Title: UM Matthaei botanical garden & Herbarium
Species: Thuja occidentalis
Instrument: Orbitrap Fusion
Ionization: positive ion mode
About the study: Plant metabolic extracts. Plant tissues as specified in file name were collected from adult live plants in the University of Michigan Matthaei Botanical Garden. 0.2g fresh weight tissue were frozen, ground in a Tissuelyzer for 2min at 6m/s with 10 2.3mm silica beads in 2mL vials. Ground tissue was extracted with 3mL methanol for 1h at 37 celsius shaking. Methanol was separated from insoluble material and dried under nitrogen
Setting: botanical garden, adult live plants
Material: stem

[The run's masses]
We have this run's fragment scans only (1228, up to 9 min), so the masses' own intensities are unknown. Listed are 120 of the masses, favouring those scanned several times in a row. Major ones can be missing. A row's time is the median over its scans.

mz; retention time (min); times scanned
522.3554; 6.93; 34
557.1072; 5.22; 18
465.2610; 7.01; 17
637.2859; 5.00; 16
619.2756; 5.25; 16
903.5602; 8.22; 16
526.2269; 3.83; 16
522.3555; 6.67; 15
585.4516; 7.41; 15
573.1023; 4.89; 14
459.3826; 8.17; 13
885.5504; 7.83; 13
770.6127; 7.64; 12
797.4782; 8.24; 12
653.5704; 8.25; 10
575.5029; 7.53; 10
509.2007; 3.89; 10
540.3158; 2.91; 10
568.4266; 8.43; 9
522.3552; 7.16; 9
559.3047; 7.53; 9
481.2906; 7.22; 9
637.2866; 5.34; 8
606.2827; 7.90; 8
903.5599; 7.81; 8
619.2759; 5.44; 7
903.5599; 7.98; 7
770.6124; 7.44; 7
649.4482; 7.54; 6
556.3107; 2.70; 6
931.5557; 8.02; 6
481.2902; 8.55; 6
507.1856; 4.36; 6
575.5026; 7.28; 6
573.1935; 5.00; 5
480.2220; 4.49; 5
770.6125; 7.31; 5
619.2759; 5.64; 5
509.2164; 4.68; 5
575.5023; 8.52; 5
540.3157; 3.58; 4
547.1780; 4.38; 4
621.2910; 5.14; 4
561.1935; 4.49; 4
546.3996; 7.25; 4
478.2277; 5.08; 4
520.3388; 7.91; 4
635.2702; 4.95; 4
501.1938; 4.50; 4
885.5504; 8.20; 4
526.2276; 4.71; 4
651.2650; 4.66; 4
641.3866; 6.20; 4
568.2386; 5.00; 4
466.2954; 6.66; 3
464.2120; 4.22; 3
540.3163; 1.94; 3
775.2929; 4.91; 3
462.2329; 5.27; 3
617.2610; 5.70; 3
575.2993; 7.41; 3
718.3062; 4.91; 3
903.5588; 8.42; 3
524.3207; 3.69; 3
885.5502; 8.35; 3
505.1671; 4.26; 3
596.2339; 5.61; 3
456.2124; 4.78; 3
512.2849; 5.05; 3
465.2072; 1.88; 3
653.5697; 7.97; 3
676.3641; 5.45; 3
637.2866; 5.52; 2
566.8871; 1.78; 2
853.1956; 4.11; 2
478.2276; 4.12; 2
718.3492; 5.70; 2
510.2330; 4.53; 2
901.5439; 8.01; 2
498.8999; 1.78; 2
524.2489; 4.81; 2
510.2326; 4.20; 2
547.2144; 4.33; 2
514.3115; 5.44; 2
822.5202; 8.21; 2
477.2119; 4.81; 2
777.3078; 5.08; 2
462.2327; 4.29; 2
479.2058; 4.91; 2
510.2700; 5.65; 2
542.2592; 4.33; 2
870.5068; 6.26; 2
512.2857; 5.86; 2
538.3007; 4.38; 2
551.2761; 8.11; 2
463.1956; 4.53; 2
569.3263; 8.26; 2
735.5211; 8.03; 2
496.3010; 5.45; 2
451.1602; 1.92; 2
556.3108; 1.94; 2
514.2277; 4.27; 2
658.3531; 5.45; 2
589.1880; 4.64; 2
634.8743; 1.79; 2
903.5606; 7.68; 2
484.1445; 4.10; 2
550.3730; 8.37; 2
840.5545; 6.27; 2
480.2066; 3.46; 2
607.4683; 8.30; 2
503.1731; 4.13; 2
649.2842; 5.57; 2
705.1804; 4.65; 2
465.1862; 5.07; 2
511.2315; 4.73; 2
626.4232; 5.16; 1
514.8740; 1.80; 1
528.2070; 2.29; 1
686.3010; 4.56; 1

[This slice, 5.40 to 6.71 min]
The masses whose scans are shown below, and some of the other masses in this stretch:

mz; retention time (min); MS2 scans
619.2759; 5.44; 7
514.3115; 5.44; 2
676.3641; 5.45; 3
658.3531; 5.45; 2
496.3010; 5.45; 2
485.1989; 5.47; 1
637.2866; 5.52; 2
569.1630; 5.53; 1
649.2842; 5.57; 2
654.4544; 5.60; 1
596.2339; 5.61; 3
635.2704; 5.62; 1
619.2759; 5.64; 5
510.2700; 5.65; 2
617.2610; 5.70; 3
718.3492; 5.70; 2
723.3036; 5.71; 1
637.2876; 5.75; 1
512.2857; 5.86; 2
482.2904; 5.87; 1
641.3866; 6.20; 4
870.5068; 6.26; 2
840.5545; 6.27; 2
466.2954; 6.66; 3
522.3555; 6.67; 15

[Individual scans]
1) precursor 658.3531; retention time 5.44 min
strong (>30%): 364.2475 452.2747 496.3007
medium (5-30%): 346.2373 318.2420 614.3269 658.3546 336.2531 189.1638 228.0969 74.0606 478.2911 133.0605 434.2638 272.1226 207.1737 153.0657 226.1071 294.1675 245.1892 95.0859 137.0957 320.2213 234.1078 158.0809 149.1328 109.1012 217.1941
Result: Mass differences fit C6H10O5 to 496.3007, C6H12O6 to 478.2911. Fragments with one fitting formula: 149.1328 C11H17+, 109.1012 C8H13+, 95.0859 C7H11+, 74.0606 C3H8NO+. No confident formula. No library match.

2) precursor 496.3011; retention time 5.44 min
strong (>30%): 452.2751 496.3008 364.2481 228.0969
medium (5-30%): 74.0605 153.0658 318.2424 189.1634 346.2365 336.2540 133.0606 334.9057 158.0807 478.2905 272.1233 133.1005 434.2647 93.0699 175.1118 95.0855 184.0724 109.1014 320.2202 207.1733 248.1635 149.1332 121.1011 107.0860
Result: Mass differences fit H2O to 478.2905. Fragments with one fitting formula: 149.1332 C11H17+, 133.1005 C10H13+, 121.1011 C9H13+, 109.1014 C8H13+, 107.0860 C8H11+, 95.0855 C7H11+, 93.0699 C7H9+, 74.0605 C3H8NO+. Ranked ion formulas (unconfirmed): C25H42N3O7+ 0.42. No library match.

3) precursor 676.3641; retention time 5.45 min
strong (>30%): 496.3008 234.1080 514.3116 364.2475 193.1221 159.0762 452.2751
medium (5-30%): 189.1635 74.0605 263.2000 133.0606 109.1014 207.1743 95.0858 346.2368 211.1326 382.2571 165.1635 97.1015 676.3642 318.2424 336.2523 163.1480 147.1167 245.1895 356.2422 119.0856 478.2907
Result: Mass differences fit C6H10O5 to 514.3116, C6H12O6 to 496.3008. Fragments with one fitting formula: 165.1635 C12H21+, 163.1480 C12H19+, 159.0762 C6H11N2O3+, 147.1167 C11H15+, 119.0856 C9H11+, 109.1014 C8H13+, 97.1015 C7H13+, 95.0858 C7H11+, 74.0605 C3H8NO+. No confident formula. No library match.

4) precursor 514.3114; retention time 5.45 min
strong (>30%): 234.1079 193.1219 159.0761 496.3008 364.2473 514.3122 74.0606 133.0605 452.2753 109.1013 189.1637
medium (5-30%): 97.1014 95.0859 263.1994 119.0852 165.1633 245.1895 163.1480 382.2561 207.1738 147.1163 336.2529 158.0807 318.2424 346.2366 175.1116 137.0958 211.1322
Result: Tentatively Eucalactam B, CCC(C)C1OC(=O)CNC(=O)CNC(=O)C(C(C)O)NC(=O)C(C)C(O)CC(O)CCC=CC1C or a related isomer (C25H43N3O8, [M+H]+). (p = 0.60).
Annotated peaks:
514.3122 C25H44N3O8+ precursor
496.3008 C25H42N3O7+ (H2O lost)
452.2753 C23H38N3O6+ (C2H6O2 lost)
382.2561 C16H36N3O7+
364.2473 C21H34NO4+
346.2366 C21H32NO3+
336.2529 C20H34NO3+
318.2424 C20H32NO2+
263.1994 C15H25N3O+•
245.1895 C17H25O+
234.1079 C8H16N3O5+
211.1322 C12H19O3+
207.1738 C14H23O+
193.1219 C12H17O2+
189.1637 C14H21+
175.1116 C12H15O+
165.1633 C12H21+
163.1480 C12H19+
159.0761 C6H11N2O3+
158.0807 C7H12NO3+
147.1163 C11H15+
137.0958 C9H13O+
133.0605 C4H9N2O3+
119.0852 C9H11+
109.1013 C8H13+
97.1014 C7H13+
95.0859 C7H11+
74.0606 C3H8NO+

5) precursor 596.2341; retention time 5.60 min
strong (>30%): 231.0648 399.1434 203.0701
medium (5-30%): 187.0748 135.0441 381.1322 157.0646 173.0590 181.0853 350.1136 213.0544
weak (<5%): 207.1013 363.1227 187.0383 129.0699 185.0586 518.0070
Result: Ion C28H38NO13+, likely [M+NH4]+ of C28H34O13; structure open. (p = 1.00). Class: Lignan glycosides.
Annotated peaks:
399.1434 C22H23O7+
231.0648 C13H11O4+
213.0544 C13H9O3+
207.1013 C12H15O3+
203.0701 C12H11O3+
187.0748 C12H11O2+
181.0853 C10H13O3+
173.0590 C11H9O2+
157.0646 C11H9O+
135.0441 C8H7O2+
Ranked candidates for C28H34O13 [M+NH4]+:
Podorhizol beta-glucoside, COc1cc(C(OC2OC(CO)C(O)C(O)C2O)C2C(=O)OCC2Cc2ccc3c(c2)OCO3)cc(OC)c1OC: 0.44
COc1cc(C2c3cc4c(cc3CC(CO)C2C(=O)OC2OC(CO)C(O)C(O)C2O)OCO4)cc(OC)c1OC: 0.05
something else: 0.51

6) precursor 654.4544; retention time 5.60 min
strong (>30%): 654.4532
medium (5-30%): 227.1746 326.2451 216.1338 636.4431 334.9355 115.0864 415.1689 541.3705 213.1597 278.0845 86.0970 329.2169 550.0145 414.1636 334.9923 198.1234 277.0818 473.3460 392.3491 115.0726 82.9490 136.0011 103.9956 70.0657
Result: Best ion formula, uncertain: C32H60N7O7+. (p = 0.61).
Annotated peaks:
654.4532 C32H60N7O7+ precursor
636.4431 C32H58N7O6+ (H2O lost)
541.3705 C26H49N6O6+
329.2169 C13H27N7O3+•
326.2451 C17H32N3O3+
277.0818 C13H13N2O5+
216.1338 C9H18N3O3+
213.1597 C11H21N2O2+
198.1234 C9H16N3O2+
115.0864 C5H11N2O+
86.0970 C5H12N+
70.0657 C4H8N+

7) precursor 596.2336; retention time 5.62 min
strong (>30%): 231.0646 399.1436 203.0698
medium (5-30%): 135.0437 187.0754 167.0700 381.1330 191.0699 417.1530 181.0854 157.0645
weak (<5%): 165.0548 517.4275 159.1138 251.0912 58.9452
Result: Ion C28H38NO13+, likely [M+NH4]+ of C28H34O13; structure open. (p = 0.98). Class: Lignan glycosides.
Annotated peaks:
417.1530 C22H25O8+
399.1436 C22H23O7+
231.0646 C13H11O4+
203.0698 C12H11O3+
191.0699 C11H11O3+
187.0754 C12H11O2+
181.0854 C10H13O3+
167.0700 C9H11O3+
165.0548 C9H9O3+
157.0645 C11H9O+
135.0437 C8H7O2+
Ranked candidates for C28H34O13 [M+NH4]+:
Podorhizol beta-glucoside, COc1cc(C(OC2OC(CO)C(O)C(O)C2O)C2C(=O)OCC2Cc2ccc3c(c2)OCO3)cc(OC)c1OC: 0.44
COc1cc(C2c3cc4c(cc3CC(CO)C2C(=O)OC2OC(CO)C(O)C(O)C2O)OCO4)cc(OC)c1OC: 0.05
something else: 0.51

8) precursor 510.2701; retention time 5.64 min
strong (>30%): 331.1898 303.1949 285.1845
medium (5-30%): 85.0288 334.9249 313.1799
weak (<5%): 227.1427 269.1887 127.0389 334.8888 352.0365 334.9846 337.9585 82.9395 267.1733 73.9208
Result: Ion C26H40NO9+, likely [M+NH4]+ of C26H36O9; structure open. (p = 0.86).
Annotated peaks:
331.1898 C20H27O4+
313.1799 C20H25O3+
303.1949 C19H27O3+
285.1845 C19H25O2+
227.1427 C16H19O+
85.0288 C4H5O2+

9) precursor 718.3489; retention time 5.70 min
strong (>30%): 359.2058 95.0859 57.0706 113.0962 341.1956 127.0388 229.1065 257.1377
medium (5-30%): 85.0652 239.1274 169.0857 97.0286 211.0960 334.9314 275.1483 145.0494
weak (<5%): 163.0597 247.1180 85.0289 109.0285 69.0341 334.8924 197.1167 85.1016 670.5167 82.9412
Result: Ranked ion formulas (unconfirmed): C30H56NO18+ 0.77. If C30H56NO18+: fragments: 359.2058 C18H31O7+, 341.1956 C18H29O6+, 275.1483 C13H23O6+, 257.1377 C13H21O5+, 247.1180 C11H19O6+, 239.1274 C13H19O4+, 229.1065 C11H17O5+, 211.0960 C11H15O4+, 169.0857 C9H13O3+, 163.0597 C6H11O5+, 145.0494 C6H9O4+, 127.0388 C6H7O3+, 113.0962 C7H13O+, 97.0286 C5H5O2+, 95.0859 C7H11+, 85.0652 C5H9O+, 85.0289 C4H5O2+, 57.0706 C4H9+. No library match.

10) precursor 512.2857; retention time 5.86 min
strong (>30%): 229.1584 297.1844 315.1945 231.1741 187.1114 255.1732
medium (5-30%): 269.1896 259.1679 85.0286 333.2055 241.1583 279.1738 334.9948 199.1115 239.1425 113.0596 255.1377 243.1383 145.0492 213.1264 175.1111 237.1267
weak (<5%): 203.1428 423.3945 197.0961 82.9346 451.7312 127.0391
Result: Ion C26H42NO9+, likely [M+NH4]+ of C26H38O9; structure open. (p = 0.98).
Annotated peaks:
333.2055 C20H29O4+
315.1945 C20H27O3+
279.1738 C20H23O+
269.1896 C19H25O+
255.1377 C17H19O2+
243.1383 C16H19O2+
241.1583 C17H21O+
239.1425 C17H19O+
237.1267 C17H17O+
231.1741 C16H23O+
229.1584 C16H21O+
203.1428 C14H19O+
199.1115 C14H15O+
197.0961 C14H13O+
187.1114 C13H15O+
175.1111 C12H15O+
145.0492 C6H9O4+
113.0596 C6H9O2+
85.0286 C4H5O2+

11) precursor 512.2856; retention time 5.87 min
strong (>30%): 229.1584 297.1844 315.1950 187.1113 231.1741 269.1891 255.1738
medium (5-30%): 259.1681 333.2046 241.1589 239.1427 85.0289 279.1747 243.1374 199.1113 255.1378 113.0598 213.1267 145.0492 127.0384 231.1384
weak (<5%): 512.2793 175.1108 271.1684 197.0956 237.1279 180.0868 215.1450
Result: Ion C26H42NO9+, likely [M+NH4]+ of C26H38O9; structure open. (p = 0.98).
Annotated peaks:
333.2046 C20H29O4+
315.1950 C20H27O3+
279.1747 C20H23O+
271.1684 C18H23O2+
269.1891 C19H25O+
255.1738 C18H23O+
255.1378 C17H19O2+
243.1374 C16H19O2+
241.1589 C17H21O+
239.1427 C17H19O+
231.1741 C16H23O+
231.1384 C15H19O2+
229.1584 C16H21O+
213.1267 C15H17O+
199.1113 C14H15O+
187.1113 C13H15O+
145.0492 C6H9O4+
127.0384 C6H7O3+
113.0598 C6H9O2+
85.0289 C4H5O2+

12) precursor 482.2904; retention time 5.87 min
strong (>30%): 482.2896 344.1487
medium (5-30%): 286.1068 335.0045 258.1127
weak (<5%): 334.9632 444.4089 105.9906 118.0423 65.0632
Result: Best ion formula, uncertain: C29H40NO5+. (p = 0.54).
Annotated peaks:
482.2896 C29H40NO5+ precursor
344.1487 C19H22NO5+
286.1068 C16H16NO4+
258.1127 C15H16NO3+

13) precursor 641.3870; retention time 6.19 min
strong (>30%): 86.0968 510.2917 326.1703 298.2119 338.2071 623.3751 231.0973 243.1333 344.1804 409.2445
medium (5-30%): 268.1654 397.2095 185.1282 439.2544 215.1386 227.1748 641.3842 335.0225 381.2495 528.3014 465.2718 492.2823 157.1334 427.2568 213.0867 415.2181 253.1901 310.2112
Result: Ion C30H53N6O9+, likely [M+H]+ of C30H52N6O9; structure open. (p = 0.99). Class: Carboxylic acids and derivatives.
Annotated peaks:
641.3842 C30H53N6O9+ precursor
623.3751 C30H51N6O8+ (H2O lost)
528.3014 C24H42N5O8+
510.2917 C24H40N5O7+
492.2823 C24H38N5O6+
465.2718 C23H37N4O6+
439.2544 C21H35N4O6+
415.2181 C18H31N4O7+
397.2095 C18H29N4O6+
338.2071 C17H28N3O4+
326.1703 C15H24N3O5+
298.2119 C15H28N3O3+
268.1654 C13H22N3O3+
243.1333 C11H19N2O4+
231.0973 C9H15N2O5+
227.1748 C12H23N2O2+
215.1386 C10H19N2O3+
213.0867 C9H13N2O4+
185.1282 C9H17N2O2+
157.1334 C8H17N2O+
86.0968 C5H12N+

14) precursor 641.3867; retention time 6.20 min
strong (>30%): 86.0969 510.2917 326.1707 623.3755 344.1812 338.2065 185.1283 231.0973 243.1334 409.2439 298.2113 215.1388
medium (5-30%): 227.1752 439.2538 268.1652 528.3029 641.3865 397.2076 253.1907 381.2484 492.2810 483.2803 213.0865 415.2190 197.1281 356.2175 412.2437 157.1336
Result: Ion C30H53N6O9+, likely [M+H]+ of C30H52N6O9; structure open. (p = 0.99). Class: Carboxylic acids and derivatives.
Annotated peaks:
641.3865 C30H53N6O9+ precursor
623.3755 C30H51N6O8+ (H2O lost)
528.3029 C24H42N5O8+
510.2917 C24H40N5O7+
492.2810 C24H38N5O6+
415.2190 C18H31N4O7+
412.2437 C20H34N3O6+
397.2076 C18H29N4O6+
356.2175 C17H30N3O5+
344.1812 C15H26N3O6+
326.1707 C15H24N3O5+
268.1652 C13H22N3O3+
253.1907 C14H25N2O2+
243.1334 C11H19N2O4+
231.0973 C9H15N2O5+
227.1752 C12H23N2O2+
215.1388 C10H19N2O3+
213.0865 C9H13N2O4+
197.1281 C10H17N2O2+
185.1283 C9H17N2O2+
157.1336 C8H17N2O+
86.0969 C5H12N+

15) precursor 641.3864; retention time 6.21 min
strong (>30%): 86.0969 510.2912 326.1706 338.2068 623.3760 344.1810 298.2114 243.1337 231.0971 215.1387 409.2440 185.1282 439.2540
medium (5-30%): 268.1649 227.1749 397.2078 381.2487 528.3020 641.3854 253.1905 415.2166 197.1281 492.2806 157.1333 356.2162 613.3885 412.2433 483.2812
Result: Ion C30H53N6O9+, likely [M+H]+ of C30H52N6O9; structure open. (p = 0.99). Class: Carboxylic acids and derivatives.
Annotated peaks:
641.3854 C30H53N6O9+ precursor
623.3760 C30H51N6O8+ (H2O lost)
528.3020 C24H42N5O8+
510.2912 C24H40N5O7+
492.2806 C24H38N5O6+
483.2812 C23H39N4O7+
439.2540 C21H35N4O6+
415.2166 C13H31N6O9+
397.2078 C18H29N4O6+
344.1810 C15H26N3O6+
338.2068 C17H28N3O4+
326.1706 C15H24N3O5+
268.1649 C13H22N3O3+
253.1905 C14H25N2O2+
243.1337 C11H19N2O4+
231.0971 C9H15N2O5+
227.1749 C12H23N2O2+
215.1387 C10H19N2O3+
197.1281 C10H17N2O2+
185.1282 C9H17N2O2+
157.1333 C8H17N2O+
86.0969 C5H12N+

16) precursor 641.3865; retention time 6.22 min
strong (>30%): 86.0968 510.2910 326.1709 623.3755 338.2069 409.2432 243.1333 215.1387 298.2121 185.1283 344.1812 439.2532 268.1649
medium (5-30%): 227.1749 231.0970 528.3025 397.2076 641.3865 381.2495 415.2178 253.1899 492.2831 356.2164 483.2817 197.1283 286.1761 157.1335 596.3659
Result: Ion C30H53N6O9+, likely [M+H]+ of C30H52N6O9; structure open. (p = 0.99). Class: Carboxylic acids and derivatives.
Annotated peaks:
641.3865 C30H53N6O9+ precursor
623.3755 C30H51N6O8+ (H2O lost)
596.3659 C29H50N5O8+ (CH3NO lost)
528.3025 C24H42N5O8+
510.2910 C24H40N5O7+
492.2831 C24H38N5O6+
483.2817 C23H39N4O7+
415.2178 C18H31N4O7+
397.2076 C18H29N4O6+
344.1812 C15H26N3O6+
338.2069 C17H28N3O4+
326.1709 C15H24N3O5+
298.2121 C15H28N3O3+
286.1761 C13H24N3O4+
268.1649 C13H22N3O3+
253.1899 C12H23N5O+•
243.1333 C11H19N2O4+
231.0970 C9H15N2O5+
227.1749 C12H23N2O2+
215.1387 C10H19N2O3+
197.1283 C10H17N2O2+
185.1283 C9H17N2O2+
157.1335 C8H17N2O+
86.0968 C5H12N+

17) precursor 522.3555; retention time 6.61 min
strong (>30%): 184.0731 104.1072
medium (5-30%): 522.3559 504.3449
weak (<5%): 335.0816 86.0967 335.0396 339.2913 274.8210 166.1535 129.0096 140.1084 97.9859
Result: Fragments are those of a lysophosphatidylcholine. Mass fits LPC 18:1, C26H52NO7P, as [M+H]+. The chain is known only by its carbons and double bonds.
Annotated peaks:
522.3559 C26H53NO7P+ precursor
504.3449 C26H51NO6P+ (H2O lost)
184.0731 C5H15NO4P+
104.1072 C5H14NO+
86.0967 C5H12N+

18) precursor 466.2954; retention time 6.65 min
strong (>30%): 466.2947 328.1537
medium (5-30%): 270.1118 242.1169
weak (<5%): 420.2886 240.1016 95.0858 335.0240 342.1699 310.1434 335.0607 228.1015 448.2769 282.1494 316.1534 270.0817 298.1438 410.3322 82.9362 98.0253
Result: Ion C29H40NO4+, likely [M+H]+ of C29H39NO4; structure open. (p = 0.87).
Annotated peaks:
466.2947 C29H40NO4+ precursor
420.2886 C28H38NO2+ (CH2O2 lost)
328.1537 C19H22NO4+
270.1118 C16H16NO3+
242.1169 C15H16NO2+
240.1016 C15H14NO2+
95.0858 C7H11+
Ranked candidates for C29H39NO4 [M+H]+:
CC=CC(=CC)N1Cc2c(cc(O)c3c2OC(C)(CCC=C(C)CCC=C(C)C)C(O)C3)C1=O: 0.14
something else: 0.86

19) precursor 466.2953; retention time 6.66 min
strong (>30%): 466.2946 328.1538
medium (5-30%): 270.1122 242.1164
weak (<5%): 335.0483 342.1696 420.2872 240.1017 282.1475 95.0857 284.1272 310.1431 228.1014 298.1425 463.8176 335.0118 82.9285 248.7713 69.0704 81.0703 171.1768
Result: Ion C29H40NO4+, likely [M+H]+ of C29H39NO4; structure open. (p = 0.87).
Annotated peaks:
466.2946 C29H40NO4+ precursor
342.1696 C20H24NO4+
328.1538 C19H22NO4+
270.1122 C16H16NO3+
Ranked candidates for C29H39NO4 [M+H]+:
CC=CC(=CC)N1Cc2c(cc(O)c3c2OC(C)(CCC=C(C)CCC=C(C)C)C(O)C3)C1=O: 0.14
something else: 0.86

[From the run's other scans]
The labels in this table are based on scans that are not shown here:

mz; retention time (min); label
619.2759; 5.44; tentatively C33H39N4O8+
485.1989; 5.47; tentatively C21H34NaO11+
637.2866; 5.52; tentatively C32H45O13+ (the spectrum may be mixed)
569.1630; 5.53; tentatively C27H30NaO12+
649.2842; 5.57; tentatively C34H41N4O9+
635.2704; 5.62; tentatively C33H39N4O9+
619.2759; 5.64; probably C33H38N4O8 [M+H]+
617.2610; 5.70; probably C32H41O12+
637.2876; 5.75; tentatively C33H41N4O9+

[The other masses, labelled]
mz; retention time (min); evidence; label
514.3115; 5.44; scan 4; tentatively Eucalactam B or an isomer, C25H43N3O8 [M+H]+
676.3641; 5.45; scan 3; unassigned
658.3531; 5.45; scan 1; unassigned
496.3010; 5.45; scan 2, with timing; probably [M+H-H2O]+ of the molecule that gives 514.3115 (tentatively Eucalactam B or an isomer)
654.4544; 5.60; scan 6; tentatively C32H60N7O7+
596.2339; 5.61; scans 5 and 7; probably C28H34O13 [M+NH4]+
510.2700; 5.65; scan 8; probably C26H36O9 [M+NH4]+
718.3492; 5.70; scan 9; unassigned
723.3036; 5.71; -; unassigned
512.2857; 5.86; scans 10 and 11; probably C26H38O9 [M+NH4]+
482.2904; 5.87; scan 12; tentatively C29H40NO5+
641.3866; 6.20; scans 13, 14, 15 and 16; probably C30H52N6O9 [M+H]+
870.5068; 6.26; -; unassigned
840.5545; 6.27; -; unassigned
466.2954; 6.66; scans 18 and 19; probably C29H39NO4 [M+H]+
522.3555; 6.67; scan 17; LPC 18:1, C26H52NO7P [M+H]+

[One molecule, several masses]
- At 5.44 min, 2 masses probably come from one molecule, tentatively Eucalactam B or an isomer (C25H43N3O8): 514.3115 [M+H]+ and 496.3010 [M+H-H2O]+.